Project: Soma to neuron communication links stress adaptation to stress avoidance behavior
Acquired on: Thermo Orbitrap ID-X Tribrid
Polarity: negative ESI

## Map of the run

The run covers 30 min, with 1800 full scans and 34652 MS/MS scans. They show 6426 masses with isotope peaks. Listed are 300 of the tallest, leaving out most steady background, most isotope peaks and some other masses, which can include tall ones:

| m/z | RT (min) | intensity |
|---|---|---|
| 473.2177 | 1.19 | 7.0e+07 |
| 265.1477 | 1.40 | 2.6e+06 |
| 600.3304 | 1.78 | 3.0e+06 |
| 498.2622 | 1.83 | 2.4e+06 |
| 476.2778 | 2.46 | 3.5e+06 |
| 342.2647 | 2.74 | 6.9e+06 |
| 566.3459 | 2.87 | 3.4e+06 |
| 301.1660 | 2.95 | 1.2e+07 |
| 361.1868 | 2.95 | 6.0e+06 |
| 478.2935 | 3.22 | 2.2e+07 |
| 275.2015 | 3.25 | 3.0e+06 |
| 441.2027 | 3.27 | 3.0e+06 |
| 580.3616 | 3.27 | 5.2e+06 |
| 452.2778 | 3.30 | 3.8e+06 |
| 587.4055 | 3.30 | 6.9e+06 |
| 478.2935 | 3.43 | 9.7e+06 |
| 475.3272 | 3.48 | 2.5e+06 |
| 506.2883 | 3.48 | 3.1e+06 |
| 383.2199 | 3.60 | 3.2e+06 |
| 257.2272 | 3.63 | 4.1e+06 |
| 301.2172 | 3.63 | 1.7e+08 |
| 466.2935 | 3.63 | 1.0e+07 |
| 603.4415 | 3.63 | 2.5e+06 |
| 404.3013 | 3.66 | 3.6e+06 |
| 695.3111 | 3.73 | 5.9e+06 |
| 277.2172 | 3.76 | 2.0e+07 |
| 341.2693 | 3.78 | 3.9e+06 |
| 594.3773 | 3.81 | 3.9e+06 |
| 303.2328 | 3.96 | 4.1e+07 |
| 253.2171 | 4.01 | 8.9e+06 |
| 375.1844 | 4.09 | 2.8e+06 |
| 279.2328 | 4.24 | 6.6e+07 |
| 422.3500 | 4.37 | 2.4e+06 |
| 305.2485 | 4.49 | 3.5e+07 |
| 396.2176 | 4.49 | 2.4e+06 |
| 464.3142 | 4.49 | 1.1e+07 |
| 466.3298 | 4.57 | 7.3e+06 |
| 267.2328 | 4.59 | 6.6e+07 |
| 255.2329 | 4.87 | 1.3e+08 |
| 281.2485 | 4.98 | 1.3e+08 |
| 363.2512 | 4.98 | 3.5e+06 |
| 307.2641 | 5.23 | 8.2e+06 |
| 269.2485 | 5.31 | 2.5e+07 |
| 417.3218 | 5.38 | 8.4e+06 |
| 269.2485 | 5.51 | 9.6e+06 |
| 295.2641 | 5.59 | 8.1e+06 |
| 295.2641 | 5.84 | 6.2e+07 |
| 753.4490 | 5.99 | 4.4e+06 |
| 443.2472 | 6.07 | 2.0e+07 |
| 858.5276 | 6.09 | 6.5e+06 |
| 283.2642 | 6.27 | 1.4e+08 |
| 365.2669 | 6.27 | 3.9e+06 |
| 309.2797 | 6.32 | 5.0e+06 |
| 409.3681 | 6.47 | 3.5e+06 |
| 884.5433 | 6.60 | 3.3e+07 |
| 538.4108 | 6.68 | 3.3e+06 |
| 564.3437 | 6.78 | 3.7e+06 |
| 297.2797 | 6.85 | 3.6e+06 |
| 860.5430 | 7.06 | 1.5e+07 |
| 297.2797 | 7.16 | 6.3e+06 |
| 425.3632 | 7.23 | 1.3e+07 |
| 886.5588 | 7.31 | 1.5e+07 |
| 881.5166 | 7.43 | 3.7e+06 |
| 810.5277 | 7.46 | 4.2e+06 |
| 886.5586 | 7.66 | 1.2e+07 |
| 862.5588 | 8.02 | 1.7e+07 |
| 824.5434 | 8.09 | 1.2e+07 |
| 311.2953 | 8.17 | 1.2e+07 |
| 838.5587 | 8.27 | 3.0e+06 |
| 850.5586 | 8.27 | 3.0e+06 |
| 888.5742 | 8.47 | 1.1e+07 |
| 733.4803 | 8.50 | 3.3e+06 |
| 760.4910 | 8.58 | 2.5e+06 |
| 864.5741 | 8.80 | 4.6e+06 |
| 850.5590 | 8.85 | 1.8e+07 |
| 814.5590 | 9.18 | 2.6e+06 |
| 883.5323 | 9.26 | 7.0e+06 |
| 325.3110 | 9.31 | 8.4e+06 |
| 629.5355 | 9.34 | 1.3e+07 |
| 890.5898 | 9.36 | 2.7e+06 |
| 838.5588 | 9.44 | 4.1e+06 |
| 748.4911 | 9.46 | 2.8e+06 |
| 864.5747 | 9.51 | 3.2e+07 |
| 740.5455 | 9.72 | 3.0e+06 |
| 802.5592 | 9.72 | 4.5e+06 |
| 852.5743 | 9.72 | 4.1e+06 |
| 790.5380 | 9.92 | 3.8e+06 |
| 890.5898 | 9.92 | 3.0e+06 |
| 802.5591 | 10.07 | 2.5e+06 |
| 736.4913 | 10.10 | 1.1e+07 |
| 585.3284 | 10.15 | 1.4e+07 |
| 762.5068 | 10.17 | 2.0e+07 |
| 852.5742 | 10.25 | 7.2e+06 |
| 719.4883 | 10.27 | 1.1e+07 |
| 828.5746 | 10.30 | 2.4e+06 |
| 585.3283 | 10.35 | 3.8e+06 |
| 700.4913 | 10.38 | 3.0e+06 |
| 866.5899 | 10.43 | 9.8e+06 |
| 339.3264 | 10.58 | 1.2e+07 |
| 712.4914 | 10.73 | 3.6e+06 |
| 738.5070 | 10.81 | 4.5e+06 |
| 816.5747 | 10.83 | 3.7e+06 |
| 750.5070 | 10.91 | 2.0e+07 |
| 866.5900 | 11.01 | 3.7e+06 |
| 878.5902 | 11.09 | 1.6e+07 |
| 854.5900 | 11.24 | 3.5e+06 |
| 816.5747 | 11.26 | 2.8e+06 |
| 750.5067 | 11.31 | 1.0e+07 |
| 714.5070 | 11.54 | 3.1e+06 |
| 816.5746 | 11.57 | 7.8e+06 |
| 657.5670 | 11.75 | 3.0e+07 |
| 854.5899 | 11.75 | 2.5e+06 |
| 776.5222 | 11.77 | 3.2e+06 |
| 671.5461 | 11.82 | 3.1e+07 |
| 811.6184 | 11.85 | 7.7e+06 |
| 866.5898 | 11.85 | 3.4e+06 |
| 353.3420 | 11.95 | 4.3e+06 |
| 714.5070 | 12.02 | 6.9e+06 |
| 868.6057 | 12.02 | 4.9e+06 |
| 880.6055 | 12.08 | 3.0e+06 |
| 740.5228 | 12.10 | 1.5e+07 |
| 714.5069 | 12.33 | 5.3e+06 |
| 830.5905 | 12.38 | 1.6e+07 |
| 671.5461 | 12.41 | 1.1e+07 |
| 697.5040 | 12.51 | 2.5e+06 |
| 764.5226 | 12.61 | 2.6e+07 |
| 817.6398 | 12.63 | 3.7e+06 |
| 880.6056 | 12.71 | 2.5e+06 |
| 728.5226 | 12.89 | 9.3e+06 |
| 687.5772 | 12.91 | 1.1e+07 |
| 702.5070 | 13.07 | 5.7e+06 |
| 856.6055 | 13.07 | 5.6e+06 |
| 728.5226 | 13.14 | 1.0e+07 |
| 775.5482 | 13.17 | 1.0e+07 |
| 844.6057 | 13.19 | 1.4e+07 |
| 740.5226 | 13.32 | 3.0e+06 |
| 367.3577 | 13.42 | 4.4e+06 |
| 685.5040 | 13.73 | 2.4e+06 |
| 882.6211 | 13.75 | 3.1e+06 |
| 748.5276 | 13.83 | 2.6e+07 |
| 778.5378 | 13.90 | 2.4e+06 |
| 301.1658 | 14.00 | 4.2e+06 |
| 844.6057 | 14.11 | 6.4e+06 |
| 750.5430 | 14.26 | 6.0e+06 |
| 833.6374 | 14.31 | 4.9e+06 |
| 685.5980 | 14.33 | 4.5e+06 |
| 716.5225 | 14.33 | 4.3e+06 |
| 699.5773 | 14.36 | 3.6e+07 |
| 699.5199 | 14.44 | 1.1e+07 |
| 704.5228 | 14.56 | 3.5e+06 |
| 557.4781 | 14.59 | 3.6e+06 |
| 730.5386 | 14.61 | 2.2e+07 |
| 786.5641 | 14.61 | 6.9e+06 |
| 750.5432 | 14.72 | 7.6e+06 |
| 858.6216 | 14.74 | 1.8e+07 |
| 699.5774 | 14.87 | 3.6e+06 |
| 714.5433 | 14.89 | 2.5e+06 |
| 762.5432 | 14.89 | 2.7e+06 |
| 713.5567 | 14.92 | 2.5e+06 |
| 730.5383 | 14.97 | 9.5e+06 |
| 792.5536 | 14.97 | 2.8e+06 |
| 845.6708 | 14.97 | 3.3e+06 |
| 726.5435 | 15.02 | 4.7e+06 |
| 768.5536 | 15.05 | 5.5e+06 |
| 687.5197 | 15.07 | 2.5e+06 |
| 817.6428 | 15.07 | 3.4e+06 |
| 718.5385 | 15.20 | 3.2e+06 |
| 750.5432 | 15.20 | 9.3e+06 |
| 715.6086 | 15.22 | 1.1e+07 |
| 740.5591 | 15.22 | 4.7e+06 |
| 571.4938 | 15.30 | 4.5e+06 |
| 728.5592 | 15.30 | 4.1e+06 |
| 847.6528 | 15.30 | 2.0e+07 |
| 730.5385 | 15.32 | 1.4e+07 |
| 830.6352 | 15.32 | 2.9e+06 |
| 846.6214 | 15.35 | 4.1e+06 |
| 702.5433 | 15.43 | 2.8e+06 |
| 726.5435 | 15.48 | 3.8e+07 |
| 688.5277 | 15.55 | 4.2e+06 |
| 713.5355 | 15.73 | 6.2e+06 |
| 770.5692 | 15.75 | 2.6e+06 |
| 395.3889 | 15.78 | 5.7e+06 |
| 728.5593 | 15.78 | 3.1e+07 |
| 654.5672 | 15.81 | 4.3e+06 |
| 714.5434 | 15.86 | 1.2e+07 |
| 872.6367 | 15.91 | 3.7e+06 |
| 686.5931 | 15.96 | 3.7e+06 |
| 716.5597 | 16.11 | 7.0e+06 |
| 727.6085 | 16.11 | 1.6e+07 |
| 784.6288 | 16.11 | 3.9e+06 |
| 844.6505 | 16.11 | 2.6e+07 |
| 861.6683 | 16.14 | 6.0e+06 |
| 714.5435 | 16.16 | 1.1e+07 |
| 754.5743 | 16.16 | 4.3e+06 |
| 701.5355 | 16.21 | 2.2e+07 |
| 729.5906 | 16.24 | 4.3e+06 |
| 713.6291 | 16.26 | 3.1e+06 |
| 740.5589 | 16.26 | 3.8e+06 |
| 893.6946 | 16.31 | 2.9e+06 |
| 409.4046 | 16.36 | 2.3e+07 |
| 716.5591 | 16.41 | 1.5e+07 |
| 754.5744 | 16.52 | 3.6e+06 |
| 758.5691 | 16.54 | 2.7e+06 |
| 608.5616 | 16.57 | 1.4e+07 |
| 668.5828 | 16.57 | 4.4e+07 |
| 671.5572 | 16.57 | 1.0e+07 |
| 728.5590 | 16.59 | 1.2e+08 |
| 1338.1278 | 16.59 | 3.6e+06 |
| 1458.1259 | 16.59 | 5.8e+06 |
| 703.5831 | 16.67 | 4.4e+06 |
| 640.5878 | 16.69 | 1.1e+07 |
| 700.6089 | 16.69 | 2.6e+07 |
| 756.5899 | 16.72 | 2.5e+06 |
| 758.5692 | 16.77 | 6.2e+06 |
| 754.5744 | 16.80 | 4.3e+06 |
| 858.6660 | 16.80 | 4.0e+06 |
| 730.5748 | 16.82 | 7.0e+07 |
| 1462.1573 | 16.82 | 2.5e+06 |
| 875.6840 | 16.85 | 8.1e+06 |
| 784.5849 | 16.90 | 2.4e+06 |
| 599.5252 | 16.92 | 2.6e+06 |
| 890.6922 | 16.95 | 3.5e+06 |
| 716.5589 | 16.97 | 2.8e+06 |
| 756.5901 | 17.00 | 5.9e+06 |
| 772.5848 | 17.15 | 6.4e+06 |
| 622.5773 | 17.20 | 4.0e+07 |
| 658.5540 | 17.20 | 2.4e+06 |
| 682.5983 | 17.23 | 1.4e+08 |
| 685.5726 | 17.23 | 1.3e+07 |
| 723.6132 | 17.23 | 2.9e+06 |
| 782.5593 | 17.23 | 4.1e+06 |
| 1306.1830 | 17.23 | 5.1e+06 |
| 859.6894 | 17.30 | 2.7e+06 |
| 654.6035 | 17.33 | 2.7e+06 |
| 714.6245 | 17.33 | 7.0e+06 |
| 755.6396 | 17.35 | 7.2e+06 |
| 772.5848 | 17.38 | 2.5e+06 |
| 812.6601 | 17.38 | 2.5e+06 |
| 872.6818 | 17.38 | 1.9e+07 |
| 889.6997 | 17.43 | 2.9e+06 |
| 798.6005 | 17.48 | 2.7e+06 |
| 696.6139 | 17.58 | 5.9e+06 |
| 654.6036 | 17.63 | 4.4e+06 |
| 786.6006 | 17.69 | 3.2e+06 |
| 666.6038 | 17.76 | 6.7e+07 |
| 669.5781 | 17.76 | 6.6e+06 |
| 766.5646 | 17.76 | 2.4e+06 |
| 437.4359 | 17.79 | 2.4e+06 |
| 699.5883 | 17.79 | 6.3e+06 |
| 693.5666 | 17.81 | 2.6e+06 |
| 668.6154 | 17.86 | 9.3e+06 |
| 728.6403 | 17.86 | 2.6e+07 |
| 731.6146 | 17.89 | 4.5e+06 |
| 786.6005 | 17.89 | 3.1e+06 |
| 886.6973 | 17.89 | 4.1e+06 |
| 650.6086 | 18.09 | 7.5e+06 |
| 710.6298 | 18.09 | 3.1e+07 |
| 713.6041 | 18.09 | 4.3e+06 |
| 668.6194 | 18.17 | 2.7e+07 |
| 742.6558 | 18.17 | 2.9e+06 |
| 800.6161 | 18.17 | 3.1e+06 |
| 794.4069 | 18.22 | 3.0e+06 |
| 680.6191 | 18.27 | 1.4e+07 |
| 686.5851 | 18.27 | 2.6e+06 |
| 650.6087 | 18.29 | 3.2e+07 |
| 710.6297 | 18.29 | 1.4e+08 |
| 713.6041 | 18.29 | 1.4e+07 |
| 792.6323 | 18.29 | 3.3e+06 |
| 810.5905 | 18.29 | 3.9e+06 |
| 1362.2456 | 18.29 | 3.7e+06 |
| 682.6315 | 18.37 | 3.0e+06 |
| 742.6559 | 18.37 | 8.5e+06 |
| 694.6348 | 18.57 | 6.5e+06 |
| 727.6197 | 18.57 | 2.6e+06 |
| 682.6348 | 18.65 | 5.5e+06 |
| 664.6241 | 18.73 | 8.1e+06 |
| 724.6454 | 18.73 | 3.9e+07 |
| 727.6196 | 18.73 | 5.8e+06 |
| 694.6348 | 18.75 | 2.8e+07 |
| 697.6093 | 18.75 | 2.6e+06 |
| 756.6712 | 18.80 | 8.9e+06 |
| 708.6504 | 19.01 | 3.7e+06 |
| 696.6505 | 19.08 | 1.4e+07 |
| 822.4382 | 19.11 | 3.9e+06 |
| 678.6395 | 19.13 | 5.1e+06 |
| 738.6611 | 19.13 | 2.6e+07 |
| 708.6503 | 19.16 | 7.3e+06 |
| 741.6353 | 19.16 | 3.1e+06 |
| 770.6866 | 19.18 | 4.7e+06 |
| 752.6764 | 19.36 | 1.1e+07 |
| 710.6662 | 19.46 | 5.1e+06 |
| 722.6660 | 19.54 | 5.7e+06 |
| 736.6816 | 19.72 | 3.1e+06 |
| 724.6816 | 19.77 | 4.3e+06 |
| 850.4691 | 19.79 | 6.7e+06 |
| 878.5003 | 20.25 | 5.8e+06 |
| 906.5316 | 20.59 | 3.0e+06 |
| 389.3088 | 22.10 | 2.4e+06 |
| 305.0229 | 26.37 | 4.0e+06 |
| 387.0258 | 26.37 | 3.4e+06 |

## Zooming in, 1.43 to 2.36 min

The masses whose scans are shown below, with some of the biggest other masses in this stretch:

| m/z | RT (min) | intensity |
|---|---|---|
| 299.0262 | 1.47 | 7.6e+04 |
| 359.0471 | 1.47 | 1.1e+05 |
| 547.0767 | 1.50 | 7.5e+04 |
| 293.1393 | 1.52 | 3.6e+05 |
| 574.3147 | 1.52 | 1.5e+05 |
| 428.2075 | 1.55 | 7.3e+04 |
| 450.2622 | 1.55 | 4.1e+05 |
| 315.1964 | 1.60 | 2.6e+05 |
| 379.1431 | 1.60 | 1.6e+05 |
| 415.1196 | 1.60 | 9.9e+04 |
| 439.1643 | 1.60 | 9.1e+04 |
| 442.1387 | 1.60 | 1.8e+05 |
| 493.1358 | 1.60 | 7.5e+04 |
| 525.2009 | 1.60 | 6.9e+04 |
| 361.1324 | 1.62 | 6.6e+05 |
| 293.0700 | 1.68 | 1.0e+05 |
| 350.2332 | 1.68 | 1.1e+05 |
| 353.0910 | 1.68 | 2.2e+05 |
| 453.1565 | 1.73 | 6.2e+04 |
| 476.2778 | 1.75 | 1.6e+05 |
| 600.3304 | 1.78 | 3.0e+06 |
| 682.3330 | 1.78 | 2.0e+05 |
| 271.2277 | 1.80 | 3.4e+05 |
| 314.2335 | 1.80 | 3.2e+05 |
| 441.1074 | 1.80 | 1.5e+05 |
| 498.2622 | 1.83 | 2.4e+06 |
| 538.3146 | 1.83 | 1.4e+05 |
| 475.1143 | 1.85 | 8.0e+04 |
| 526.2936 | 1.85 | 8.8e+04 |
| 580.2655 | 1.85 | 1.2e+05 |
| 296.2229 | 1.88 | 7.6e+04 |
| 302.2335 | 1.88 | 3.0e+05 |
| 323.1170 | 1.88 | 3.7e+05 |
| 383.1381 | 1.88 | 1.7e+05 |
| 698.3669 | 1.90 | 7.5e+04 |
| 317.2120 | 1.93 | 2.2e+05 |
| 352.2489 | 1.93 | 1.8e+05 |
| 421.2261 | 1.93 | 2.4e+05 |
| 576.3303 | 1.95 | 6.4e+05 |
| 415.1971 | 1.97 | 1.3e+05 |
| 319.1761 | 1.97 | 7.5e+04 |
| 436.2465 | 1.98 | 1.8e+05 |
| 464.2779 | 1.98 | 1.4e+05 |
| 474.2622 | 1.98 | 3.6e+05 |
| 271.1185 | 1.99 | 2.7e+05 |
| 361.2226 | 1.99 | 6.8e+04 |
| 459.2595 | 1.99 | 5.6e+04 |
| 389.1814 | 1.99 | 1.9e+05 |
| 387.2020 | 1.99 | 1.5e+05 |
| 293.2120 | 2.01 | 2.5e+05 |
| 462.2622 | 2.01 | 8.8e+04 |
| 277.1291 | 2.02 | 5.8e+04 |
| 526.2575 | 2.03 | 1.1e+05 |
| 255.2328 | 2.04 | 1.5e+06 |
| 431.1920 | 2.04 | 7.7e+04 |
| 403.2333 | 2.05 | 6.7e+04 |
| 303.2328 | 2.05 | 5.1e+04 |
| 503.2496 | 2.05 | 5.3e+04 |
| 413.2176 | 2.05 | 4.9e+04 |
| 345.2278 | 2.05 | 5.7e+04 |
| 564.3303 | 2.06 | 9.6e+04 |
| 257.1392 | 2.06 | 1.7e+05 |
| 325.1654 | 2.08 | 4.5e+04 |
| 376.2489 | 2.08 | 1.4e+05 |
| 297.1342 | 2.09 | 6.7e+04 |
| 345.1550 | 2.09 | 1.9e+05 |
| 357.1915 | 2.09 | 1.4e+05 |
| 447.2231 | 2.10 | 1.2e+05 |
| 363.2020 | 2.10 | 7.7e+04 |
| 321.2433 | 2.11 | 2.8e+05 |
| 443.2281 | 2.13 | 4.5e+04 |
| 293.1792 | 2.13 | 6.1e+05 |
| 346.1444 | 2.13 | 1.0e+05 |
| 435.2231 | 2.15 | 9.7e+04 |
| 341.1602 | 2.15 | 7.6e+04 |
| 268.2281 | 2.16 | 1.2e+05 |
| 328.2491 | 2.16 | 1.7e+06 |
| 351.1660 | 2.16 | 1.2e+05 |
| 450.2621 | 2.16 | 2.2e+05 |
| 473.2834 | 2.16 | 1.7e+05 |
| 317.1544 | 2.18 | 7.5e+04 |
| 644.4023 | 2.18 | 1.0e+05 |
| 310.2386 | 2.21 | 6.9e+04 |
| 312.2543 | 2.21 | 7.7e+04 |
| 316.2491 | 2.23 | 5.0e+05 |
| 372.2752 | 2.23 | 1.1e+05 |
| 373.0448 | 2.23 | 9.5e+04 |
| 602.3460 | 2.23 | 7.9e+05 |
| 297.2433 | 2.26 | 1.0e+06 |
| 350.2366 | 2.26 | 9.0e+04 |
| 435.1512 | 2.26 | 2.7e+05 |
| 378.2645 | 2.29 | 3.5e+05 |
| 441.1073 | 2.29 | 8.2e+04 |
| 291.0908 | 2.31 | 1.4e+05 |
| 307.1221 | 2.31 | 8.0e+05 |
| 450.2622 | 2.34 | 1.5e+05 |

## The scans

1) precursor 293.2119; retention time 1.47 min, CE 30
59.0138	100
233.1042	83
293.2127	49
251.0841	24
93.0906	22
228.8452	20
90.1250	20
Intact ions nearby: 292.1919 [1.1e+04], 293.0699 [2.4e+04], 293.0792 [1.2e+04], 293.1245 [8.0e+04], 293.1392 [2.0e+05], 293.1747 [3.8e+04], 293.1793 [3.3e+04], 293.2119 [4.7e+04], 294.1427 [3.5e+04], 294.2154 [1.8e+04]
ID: Tentative composition C18H29O3-. This scan alone may not settle the call. The spectrum may be mixed.

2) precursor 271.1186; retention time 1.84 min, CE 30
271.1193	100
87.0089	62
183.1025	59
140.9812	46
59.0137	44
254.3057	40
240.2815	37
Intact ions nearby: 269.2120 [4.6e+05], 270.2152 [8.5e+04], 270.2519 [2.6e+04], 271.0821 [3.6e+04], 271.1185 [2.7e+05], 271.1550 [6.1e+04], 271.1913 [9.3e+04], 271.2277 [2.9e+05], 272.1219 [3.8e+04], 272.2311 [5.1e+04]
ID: Composition C13H19O6-; not identified further. This scan alone may not settle the call. The spectrum may be mixed.
Annotated peaks: 271.1193 precursor | 183.1025 C10H15O3- (loss of C3H4O3) | 87.0089 C3H3O3- | 59.0137 C2H3O2-

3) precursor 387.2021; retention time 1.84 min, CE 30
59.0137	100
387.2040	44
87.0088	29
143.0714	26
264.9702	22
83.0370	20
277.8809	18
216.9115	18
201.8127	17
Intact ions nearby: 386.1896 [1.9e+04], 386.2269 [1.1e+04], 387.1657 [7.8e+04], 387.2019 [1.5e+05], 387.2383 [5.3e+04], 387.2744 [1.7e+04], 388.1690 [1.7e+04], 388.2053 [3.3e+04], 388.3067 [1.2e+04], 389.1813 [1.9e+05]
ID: Composition C19H31O8-; not identified further. This scan alone may not settle the call.
Annotated peaks: 387.2040 precursor | 143.0714 C7H11O3- | 87.0088 C3H3O3- | 59.0137 C2H3O2-

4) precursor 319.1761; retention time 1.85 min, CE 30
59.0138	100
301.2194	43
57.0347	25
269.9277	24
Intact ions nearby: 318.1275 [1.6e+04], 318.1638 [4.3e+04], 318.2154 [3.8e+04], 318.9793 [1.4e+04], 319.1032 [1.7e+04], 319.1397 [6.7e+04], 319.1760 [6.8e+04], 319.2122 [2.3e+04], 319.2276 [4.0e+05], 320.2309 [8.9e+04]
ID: Tentative composition C15H27O7-. The spectrum may be mixed.
Annotated peaks: 59.0138 C2H3O2- | 57.0347 C3H5O-

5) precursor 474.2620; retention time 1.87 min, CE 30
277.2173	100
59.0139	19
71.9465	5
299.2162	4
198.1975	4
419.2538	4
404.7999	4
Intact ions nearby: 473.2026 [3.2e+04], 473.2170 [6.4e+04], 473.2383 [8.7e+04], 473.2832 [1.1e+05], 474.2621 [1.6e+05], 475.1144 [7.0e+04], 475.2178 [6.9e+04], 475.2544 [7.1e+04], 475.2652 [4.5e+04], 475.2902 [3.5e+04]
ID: Likely the lipid LPE 18:3 (C23H42NO7P, [M-H]-).
Annotated peaks: 277.2173 C18H29O2- | 59.0139 C2H3O2-

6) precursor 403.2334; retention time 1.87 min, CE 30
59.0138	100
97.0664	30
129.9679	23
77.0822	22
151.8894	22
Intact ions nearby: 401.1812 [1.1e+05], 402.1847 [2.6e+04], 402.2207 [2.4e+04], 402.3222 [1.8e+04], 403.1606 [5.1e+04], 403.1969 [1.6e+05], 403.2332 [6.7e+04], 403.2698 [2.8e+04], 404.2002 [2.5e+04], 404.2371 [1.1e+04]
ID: Tentative composition C20H35O8-. The spectrum may be mixed.
Annotated peaks: 97.0664 C6H9O- | 59.0138 C2H3O2-

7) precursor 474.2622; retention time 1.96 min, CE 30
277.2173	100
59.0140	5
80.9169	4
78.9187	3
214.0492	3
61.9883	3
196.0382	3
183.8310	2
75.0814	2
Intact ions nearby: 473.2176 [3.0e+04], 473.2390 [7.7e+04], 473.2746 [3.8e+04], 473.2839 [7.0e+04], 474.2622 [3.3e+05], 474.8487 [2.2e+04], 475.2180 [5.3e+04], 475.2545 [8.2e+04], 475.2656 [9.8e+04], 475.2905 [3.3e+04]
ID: lysophosphatidylethanolamine; LPE 18:3; C23H42NO7P; [M-H]-.
Annotated peaks: 277.2173 C18H29O2- | 59.0140 C2H3O2-

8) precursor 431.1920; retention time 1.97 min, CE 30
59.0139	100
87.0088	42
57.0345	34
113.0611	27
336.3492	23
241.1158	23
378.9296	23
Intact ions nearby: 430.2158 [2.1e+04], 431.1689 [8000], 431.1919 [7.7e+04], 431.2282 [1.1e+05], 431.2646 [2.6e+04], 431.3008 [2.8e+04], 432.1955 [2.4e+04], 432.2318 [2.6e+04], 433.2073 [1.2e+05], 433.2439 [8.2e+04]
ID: Composition C20H31O10-; not identified further.
Annotated peaks: 113.0611 C6H9O2- | 87.0088 C3H3O3- | 59.0139 C2H3O2- | 57.0345 C3H5O-

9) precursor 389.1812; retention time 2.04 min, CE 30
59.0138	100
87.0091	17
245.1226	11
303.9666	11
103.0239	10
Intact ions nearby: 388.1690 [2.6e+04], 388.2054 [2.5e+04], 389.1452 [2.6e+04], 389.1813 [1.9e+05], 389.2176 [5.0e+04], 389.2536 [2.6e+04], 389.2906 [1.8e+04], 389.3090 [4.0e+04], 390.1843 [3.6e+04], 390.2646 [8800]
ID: Composition C18H29O9-; not identified further.
Annotated peaks: 87.0091 C3H3O3- | 59.0138 C2H3O2-

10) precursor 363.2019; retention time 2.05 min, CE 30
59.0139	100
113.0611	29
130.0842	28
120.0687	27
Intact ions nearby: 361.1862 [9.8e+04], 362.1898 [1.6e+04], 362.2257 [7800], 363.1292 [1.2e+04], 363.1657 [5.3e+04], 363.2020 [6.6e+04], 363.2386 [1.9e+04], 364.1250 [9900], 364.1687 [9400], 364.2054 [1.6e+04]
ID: Composition C17H31O8-; not identified further.
Annotated peaks: 113.0611 C6H9O2- | 59.0139 C2H3O2-

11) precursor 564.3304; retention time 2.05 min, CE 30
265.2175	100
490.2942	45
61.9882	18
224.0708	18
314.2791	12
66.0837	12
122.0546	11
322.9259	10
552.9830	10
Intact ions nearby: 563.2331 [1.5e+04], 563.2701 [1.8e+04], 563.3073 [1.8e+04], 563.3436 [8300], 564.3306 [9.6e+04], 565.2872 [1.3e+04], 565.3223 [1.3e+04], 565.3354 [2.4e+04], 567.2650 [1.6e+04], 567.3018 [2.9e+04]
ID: Composition C27H51NO9P-; not identified further. This scan alone may not settle the call.
Annotated peaks: 490.2942 C24H45NO7P- (loss of C3H6O2) | 265.2175 C17H29O2- | 224.0708 C14H10NO2-

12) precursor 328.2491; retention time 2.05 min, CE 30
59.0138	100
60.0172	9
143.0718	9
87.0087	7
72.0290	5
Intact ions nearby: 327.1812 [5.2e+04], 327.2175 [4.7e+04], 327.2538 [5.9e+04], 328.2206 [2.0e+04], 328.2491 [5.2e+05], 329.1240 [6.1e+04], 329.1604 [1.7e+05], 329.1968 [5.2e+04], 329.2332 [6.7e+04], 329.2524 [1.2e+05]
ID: Composition C18H34NO4-; not identified further. This scan alone may not settle the call.
Annotated peaks: 143.0718 C7H11O3- | 87.0087 C3H3O3- | 59.0138 C2H3O2-

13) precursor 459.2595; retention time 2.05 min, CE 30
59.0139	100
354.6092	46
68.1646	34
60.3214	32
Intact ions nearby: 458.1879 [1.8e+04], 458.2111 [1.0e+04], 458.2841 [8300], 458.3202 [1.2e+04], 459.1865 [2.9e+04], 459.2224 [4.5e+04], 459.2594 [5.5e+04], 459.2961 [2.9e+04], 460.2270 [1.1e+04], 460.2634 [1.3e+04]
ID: Tentative composition C23H39O9-. This ion alone may not settle the call. The spectrum may be mixed.

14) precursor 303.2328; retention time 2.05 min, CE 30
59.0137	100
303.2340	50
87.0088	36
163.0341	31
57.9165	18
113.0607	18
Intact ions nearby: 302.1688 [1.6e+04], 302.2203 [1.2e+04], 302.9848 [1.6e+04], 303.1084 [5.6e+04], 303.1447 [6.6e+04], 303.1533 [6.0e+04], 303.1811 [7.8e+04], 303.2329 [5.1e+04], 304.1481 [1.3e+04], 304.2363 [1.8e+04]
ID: Tentative composition C20H31O2-. This scan alone may not settle the call. The spectrum may be mixed.
Annotated peaks: 303.2340 precursor | 113.0607 C6H9O2- | 59.0137 C2H3O2-

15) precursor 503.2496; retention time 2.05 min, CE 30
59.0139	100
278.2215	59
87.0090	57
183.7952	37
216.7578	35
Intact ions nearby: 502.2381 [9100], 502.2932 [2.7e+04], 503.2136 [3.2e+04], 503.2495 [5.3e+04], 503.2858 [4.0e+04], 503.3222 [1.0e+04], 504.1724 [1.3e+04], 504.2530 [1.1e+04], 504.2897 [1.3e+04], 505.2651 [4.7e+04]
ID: Tentative composition C24H39O11-. This ion alone may not settle the call. The spectrum may be mixed.
Annotated peaks: 87.0090 C3H3O3- | 59.0139 C2H3O2-

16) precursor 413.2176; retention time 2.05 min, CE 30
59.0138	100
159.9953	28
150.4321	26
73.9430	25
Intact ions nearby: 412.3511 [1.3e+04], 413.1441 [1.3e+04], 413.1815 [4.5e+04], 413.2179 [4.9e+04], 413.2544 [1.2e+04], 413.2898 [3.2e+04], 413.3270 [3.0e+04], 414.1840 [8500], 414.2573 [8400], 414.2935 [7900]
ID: Tentative composition C21H33O8-. The spectrum may be mixed.
Annotated peaks: 59.0138 C2H3O2-

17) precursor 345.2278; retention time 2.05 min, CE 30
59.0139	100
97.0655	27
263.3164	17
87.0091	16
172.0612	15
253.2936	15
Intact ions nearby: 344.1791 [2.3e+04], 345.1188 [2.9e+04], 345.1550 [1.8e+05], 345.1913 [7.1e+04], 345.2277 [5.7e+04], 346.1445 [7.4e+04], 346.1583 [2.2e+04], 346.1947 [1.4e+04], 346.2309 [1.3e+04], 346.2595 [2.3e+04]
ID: Composition C18H33O6-; not identified further.
Annotated peaks: 97.0655 C6H9O- | 87.0091 C3H3O3- | 59.0139 C2H3O2-

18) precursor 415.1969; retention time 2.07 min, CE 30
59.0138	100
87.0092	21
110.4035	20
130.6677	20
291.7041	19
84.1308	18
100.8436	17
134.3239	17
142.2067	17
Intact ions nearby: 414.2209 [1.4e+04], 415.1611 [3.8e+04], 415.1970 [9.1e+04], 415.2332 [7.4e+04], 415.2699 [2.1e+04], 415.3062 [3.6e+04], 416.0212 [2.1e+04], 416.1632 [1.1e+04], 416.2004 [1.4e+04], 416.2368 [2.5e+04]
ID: Tentative composition C20H31O9-. Some main peaks are unassigned, so the spectrum may be mixed. The spectrum may be mixed.

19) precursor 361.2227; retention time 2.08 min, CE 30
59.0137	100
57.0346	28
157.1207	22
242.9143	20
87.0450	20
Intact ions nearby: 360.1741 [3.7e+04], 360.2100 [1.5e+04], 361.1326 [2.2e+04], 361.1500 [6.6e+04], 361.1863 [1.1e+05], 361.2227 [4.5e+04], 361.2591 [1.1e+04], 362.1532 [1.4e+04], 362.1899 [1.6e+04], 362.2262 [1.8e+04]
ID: Composition C18H33O7-; not identified further.
Annotated peaks: 87.0450 C4H7O2- | 59.0137 C2H3O2- | 57.0346 C3H5O-

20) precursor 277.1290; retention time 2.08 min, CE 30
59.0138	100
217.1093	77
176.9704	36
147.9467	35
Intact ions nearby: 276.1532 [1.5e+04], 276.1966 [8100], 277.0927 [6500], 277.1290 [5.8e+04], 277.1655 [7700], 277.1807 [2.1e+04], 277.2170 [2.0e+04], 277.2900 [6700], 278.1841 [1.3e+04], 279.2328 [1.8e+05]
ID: Tentative composition C12H21O7-. The spectrum may be mixed.

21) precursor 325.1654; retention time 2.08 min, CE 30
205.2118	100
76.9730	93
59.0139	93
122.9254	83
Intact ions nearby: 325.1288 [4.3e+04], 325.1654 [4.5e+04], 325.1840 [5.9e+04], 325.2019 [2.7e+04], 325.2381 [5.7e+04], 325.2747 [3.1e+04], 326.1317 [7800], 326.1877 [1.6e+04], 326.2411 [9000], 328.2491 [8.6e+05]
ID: Composition C17H25O6-; not identified further. This ion alone may not settle the call. The spectrum may be mixed.

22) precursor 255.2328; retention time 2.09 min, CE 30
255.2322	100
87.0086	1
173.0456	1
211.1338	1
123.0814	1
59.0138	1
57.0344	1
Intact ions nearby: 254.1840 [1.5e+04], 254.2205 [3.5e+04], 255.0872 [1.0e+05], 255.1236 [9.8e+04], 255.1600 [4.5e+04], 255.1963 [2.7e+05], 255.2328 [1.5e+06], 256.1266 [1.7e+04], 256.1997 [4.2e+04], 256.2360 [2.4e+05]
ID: C16H31O2-; most likely C16H32O2 as [M-H]-. No structure assigned.

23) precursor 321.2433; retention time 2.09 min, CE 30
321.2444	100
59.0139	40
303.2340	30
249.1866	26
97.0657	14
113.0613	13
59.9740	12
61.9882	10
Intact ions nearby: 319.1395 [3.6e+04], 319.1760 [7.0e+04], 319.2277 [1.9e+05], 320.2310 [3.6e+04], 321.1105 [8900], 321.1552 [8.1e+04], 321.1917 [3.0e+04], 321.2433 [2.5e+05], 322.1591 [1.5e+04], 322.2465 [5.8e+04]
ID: Composition C20H33O3-; not identified further.
Annotated peaks: 321.2444 precursor | 249.1866 C16H25O2- (loss of C4H8O) | 113.0613 C6H9O2- | 97.0657 C6H9O- | 59.0139 C2H3O2-

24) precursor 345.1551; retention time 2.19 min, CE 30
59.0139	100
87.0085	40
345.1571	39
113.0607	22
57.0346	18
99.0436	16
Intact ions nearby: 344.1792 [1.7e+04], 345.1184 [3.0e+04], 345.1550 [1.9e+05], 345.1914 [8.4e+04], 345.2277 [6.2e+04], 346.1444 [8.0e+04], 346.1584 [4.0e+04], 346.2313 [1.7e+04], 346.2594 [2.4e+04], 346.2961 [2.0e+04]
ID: Composition C16H25O8-; not identified further.
Annotated peaks: 345.1571 precursor | 113.0607 C6H9O2- | 87.0085 C3H3O3- | 59.0139 C2H3O2- | 57.0346 C3H5O-

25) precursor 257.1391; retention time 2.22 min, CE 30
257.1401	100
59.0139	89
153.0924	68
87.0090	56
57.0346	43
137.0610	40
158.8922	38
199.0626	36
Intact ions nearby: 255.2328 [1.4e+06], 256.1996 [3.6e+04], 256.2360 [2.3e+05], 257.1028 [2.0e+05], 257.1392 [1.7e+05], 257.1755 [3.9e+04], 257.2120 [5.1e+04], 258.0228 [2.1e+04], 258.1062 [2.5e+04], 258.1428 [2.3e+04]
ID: Composition C13H21O5-; not identified further.
Annotated peaks: 257.1401 precursor | 153.0924 C9H13O2- | 137.0610 C8H9O2- | 87.0090 C3H3O3- | 59.0139 C2H3O2- | 57.0346 C3H5O-

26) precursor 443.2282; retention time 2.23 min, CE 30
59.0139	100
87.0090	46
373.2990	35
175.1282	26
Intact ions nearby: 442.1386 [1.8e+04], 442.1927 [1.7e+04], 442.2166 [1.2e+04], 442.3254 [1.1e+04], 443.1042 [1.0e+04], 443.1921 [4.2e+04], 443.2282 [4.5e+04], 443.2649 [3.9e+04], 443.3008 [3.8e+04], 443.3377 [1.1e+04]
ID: Tentative composition C22H35O9-. This ion alone may not settle the call. The spectrum may be mixed.
Annotated peaks: 87.0090 C3H3O3- | 59.0139 C2H3O2-

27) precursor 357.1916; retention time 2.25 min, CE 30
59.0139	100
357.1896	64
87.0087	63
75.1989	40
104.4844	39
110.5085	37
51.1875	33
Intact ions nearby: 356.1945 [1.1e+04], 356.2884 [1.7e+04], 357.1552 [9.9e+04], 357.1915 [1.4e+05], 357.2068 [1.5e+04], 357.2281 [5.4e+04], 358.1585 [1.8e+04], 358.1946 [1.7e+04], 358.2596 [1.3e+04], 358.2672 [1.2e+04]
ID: Composition C18H29O7-; not identified further. The spectrum may be mixed.
Annotated peaks: 357.1896 precursor | 87.0087 C3H3O3- | 59.0139 C2H3O2-

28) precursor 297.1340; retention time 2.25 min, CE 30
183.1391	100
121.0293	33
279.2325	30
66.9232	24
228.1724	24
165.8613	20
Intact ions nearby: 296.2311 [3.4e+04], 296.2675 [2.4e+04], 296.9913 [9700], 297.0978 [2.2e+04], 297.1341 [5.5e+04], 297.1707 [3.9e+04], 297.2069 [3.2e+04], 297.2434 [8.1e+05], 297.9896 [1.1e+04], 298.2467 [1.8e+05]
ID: Tentative composition C15H21O6-. This scan alone may not settle the call. The spectrum may be mixed.
Annotated peaks: 183.1391 C11H19O2- | 121.0293 C7H5O2-

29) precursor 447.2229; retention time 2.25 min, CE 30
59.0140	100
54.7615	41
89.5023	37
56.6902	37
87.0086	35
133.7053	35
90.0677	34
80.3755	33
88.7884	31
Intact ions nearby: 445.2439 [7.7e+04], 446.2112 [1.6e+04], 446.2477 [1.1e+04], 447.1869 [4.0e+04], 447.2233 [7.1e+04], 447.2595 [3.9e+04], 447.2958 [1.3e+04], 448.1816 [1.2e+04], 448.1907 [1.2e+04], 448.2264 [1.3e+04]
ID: Composition C21H35O10-; not identified further. Some main peaks are unassigned, so the spectrum may be mixed. The spectrum may be mixed.

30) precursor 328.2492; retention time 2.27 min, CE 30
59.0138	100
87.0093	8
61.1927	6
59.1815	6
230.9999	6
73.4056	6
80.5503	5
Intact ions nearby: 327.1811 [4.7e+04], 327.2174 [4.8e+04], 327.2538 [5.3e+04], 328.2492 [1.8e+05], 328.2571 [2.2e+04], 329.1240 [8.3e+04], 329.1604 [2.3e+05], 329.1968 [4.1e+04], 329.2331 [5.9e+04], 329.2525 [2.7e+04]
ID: Tentative composition C18H34NO4-.
Annotated peaks: 87.0093 C3H3O3- | 59.0138 C2H3O2-

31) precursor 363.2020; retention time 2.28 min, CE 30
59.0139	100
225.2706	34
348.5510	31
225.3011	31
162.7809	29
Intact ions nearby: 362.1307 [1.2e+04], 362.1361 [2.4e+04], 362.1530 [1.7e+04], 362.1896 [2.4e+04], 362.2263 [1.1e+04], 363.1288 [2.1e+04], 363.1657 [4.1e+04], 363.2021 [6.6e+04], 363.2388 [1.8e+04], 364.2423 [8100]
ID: Composition C17H31O8-; not identified further. This scan alone may not settle the call. The spectrum may be mixed.

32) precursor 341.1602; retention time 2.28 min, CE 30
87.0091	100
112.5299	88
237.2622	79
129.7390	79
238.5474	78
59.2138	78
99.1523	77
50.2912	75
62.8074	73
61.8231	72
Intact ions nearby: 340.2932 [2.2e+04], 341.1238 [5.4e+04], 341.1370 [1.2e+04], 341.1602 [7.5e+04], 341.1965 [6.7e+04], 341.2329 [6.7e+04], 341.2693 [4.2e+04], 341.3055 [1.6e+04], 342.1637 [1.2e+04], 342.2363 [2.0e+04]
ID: Composition C17H25O7-; not identified further. This scan alone may not settle the call. Some main peaks are unassigned, so the spectrum may be mixed. The spectrum may be mixed.

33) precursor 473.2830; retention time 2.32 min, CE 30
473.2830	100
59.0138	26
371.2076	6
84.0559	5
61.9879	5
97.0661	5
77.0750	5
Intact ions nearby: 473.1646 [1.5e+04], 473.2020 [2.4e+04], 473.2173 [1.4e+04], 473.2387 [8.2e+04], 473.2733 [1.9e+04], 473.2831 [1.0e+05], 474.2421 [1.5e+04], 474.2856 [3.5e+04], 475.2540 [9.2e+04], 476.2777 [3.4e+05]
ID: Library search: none. No formula scored well. The spectrum may be mixed.

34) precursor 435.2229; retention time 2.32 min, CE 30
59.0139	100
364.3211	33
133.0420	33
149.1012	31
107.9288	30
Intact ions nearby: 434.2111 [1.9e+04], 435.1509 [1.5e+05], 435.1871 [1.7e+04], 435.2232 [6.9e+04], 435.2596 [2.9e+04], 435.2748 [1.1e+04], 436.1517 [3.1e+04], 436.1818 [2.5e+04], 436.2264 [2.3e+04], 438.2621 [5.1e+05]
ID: Composition C20H35O10-; not identified further. This scan alone may not settle the call. The spectrum may be mixed.

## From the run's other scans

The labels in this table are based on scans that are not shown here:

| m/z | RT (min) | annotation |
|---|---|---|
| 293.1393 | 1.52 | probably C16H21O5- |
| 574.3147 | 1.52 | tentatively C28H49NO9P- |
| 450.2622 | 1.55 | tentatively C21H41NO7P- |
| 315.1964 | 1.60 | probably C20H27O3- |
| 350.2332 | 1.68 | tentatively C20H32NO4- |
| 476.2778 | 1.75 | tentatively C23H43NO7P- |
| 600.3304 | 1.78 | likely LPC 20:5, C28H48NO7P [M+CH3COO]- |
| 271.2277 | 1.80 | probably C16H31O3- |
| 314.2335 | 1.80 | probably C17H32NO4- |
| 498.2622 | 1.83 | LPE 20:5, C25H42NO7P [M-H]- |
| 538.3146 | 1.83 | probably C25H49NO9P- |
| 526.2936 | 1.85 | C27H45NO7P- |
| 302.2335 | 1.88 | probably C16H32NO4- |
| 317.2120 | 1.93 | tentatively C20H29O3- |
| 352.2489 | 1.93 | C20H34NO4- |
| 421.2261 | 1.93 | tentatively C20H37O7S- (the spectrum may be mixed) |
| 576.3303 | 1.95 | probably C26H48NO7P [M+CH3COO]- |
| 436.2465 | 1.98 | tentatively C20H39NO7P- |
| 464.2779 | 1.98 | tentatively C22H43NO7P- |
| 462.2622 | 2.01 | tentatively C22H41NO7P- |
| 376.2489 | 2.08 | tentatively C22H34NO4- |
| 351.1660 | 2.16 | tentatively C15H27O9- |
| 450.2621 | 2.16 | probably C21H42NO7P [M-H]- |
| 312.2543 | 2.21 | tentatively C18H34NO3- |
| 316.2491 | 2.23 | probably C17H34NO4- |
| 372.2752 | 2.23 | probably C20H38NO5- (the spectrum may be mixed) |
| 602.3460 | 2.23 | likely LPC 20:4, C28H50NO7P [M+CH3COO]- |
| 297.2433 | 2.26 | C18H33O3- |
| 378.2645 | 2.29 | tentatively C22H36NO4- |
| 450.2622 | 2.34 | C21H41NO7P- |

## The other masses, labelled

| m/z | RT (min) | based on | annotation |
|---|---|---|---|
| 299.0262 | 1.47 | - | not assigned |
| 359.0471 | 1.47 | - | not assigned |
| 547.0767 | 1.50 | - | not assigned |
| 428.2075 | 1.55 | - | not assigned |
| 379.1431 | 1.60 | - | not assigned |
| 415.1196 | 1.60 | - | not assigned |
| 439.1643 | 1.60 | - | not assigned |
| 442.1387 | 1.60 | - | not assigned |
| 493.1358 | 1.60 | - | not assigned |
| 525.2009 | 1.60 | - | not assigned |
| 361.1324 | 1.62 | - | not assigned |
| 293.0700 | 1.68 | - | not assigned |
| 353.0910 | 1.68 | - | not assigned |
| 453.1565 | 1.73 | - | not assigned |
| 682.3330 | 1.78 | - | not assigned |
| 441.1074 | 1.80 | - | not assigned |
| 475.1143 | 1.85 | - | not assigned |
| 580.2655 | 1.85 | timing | probably [M-H+CH3COONa]- of the molecule that gives 498.2622 (LPE 20:5) |
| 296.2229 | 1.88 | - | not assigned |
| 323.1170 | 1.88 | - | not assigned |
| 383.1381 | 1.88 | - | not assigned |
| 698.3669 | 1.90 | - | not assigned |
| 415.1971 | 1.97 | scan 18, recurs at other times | tentatively C20H31O9- (the spectrum may be mixed) (perhaps background, or a peak's tail) |
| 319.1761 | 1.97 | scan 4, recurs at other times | tentatively C15H27O7- (the spectrum may be mixed) (perhaps background, or a peak's tail) |
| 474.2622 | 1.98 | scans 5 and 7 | likely LPE 18:3, C23H42NO7P [M-H]- |
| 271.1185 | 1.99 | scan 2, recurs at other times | probably C13H19O6- (the spectrum may be mixed) (perhaps background, or a peak's tail) |
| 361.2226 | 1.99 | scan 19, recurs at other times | C18H33O7- (perhaps background, or a peak's tail) |
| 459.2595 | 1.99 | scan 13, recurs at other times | tentatively C23H39O9- (the spectrum may be mixed) (perhaps background, or a peak's tail) |
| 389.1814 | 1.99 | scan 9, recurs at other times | C18H29O9- (perhaps background, or a peak's tail) |
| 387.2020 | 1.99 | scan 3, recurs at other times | probably C19H31O8- (perhaps background, or a peak's tail) |
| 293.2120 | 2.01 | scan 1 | tentatively C18H29O3- (the spectrum may be mixed) |
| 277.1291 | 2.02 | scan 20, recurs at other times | tentatively C12H21O7- (the spectrum may be mixed) (perhaps background, or a peak's tail) |
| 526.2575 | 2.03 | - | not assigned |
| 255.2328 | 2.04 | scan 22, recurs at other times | probably C16H32O2 [M-H]- (perhaps background, or a peak's tail) |
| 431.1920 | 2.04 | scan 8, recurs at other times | C20H31O10- (perhaps background, or a peak's tail) |
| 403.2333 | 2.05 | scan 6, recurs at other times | tentatively C20H35O8- (the spectrum may be mixed) (perhaps background, or a peak's tail) |
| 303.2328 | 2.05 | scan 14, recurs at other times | tentatively C20H31O2- (the spectrum may be mixed) (perhaps background, or a peak's tail) |
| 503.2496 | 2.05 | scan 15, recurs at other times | tentatively C24H39O11- (the spectrum may be mixed) (perhaps background, or a peak's tail) |
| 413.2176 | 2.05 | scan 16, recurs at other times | tentatively C21H33O8- (the spectrum may be mixed) (perhaps background, or a peak's tail) |
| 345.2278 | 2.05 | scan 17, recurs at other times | C18H33O6- (perhaps background, or a peak's tail) |
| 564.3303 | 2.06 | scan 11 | probably C27H51NO9P- |
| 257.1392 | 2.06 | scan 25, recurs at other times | C13H21O5- (perhaps background, or a peak's tail) |
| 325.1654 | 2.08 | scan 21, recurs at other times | probably C17H25O6- (the spectrum may be mixed) (perhaps background, or a peak's tail) |
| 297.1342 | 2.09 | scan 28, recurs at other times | tentatively C15H21O6- (the spectrum may be mixed) (perhaps background, or a peak's tail) |
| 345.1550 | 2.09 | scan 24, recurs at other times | C16H25O8- (perhaps background, or a peak's tail) |
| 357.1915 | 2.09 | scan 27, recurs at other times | C18H29O7- (the spectrum may be mixed) (perhaps background, or a peak's tail) |
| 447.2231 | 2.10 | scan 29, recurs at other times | probably C21H35O10- (the spectrum may be mixed) (perhaps background, or a peak's tail) |
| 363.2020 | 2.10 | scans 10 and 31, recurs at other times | C17H31O8- (perhaps background, or a peak's tail) |
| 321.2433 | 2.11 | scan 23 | C20H33O3- |
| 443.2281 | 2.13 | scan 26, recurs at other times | tentatively C22H35O9- (the spectrum may be mixed) (perhaps background, or a peak's tail) |
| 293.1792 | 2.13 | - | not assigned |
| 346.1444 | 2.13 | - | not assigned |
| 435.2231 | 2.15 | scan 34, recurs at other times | probably C20H35O10- (the spectrum may be mixed) (perhaps background, or a peak's tail) |
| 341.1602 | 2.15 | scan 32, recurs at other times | probably C17H25O7- (the spectrum may be mixed) (perhaps background, or a peak's tail) |
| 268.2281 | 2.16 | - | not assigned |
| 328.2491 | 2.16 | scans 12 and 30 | probably C18H34NO4- |
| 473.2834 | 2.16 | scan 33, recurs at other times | not assigned (perhaps background, or a peak's tail) |
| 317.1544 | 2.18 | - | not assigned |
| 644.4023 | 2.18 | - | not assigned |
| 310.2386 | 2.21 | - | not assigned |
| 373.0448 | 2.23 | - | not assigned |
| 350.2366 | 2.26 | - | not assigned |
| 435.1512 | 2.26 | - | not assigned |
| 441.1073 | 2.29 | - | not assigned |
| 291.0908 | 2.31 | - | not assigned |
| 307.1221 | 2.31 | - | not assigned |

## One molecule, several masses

- At 1.83 min, 2 masses probably come from one molecule, LPE 20:5 (C25H42NO7P): 498.2622 [M-H]- and 580.2655 [M-H+CH3COONa]-.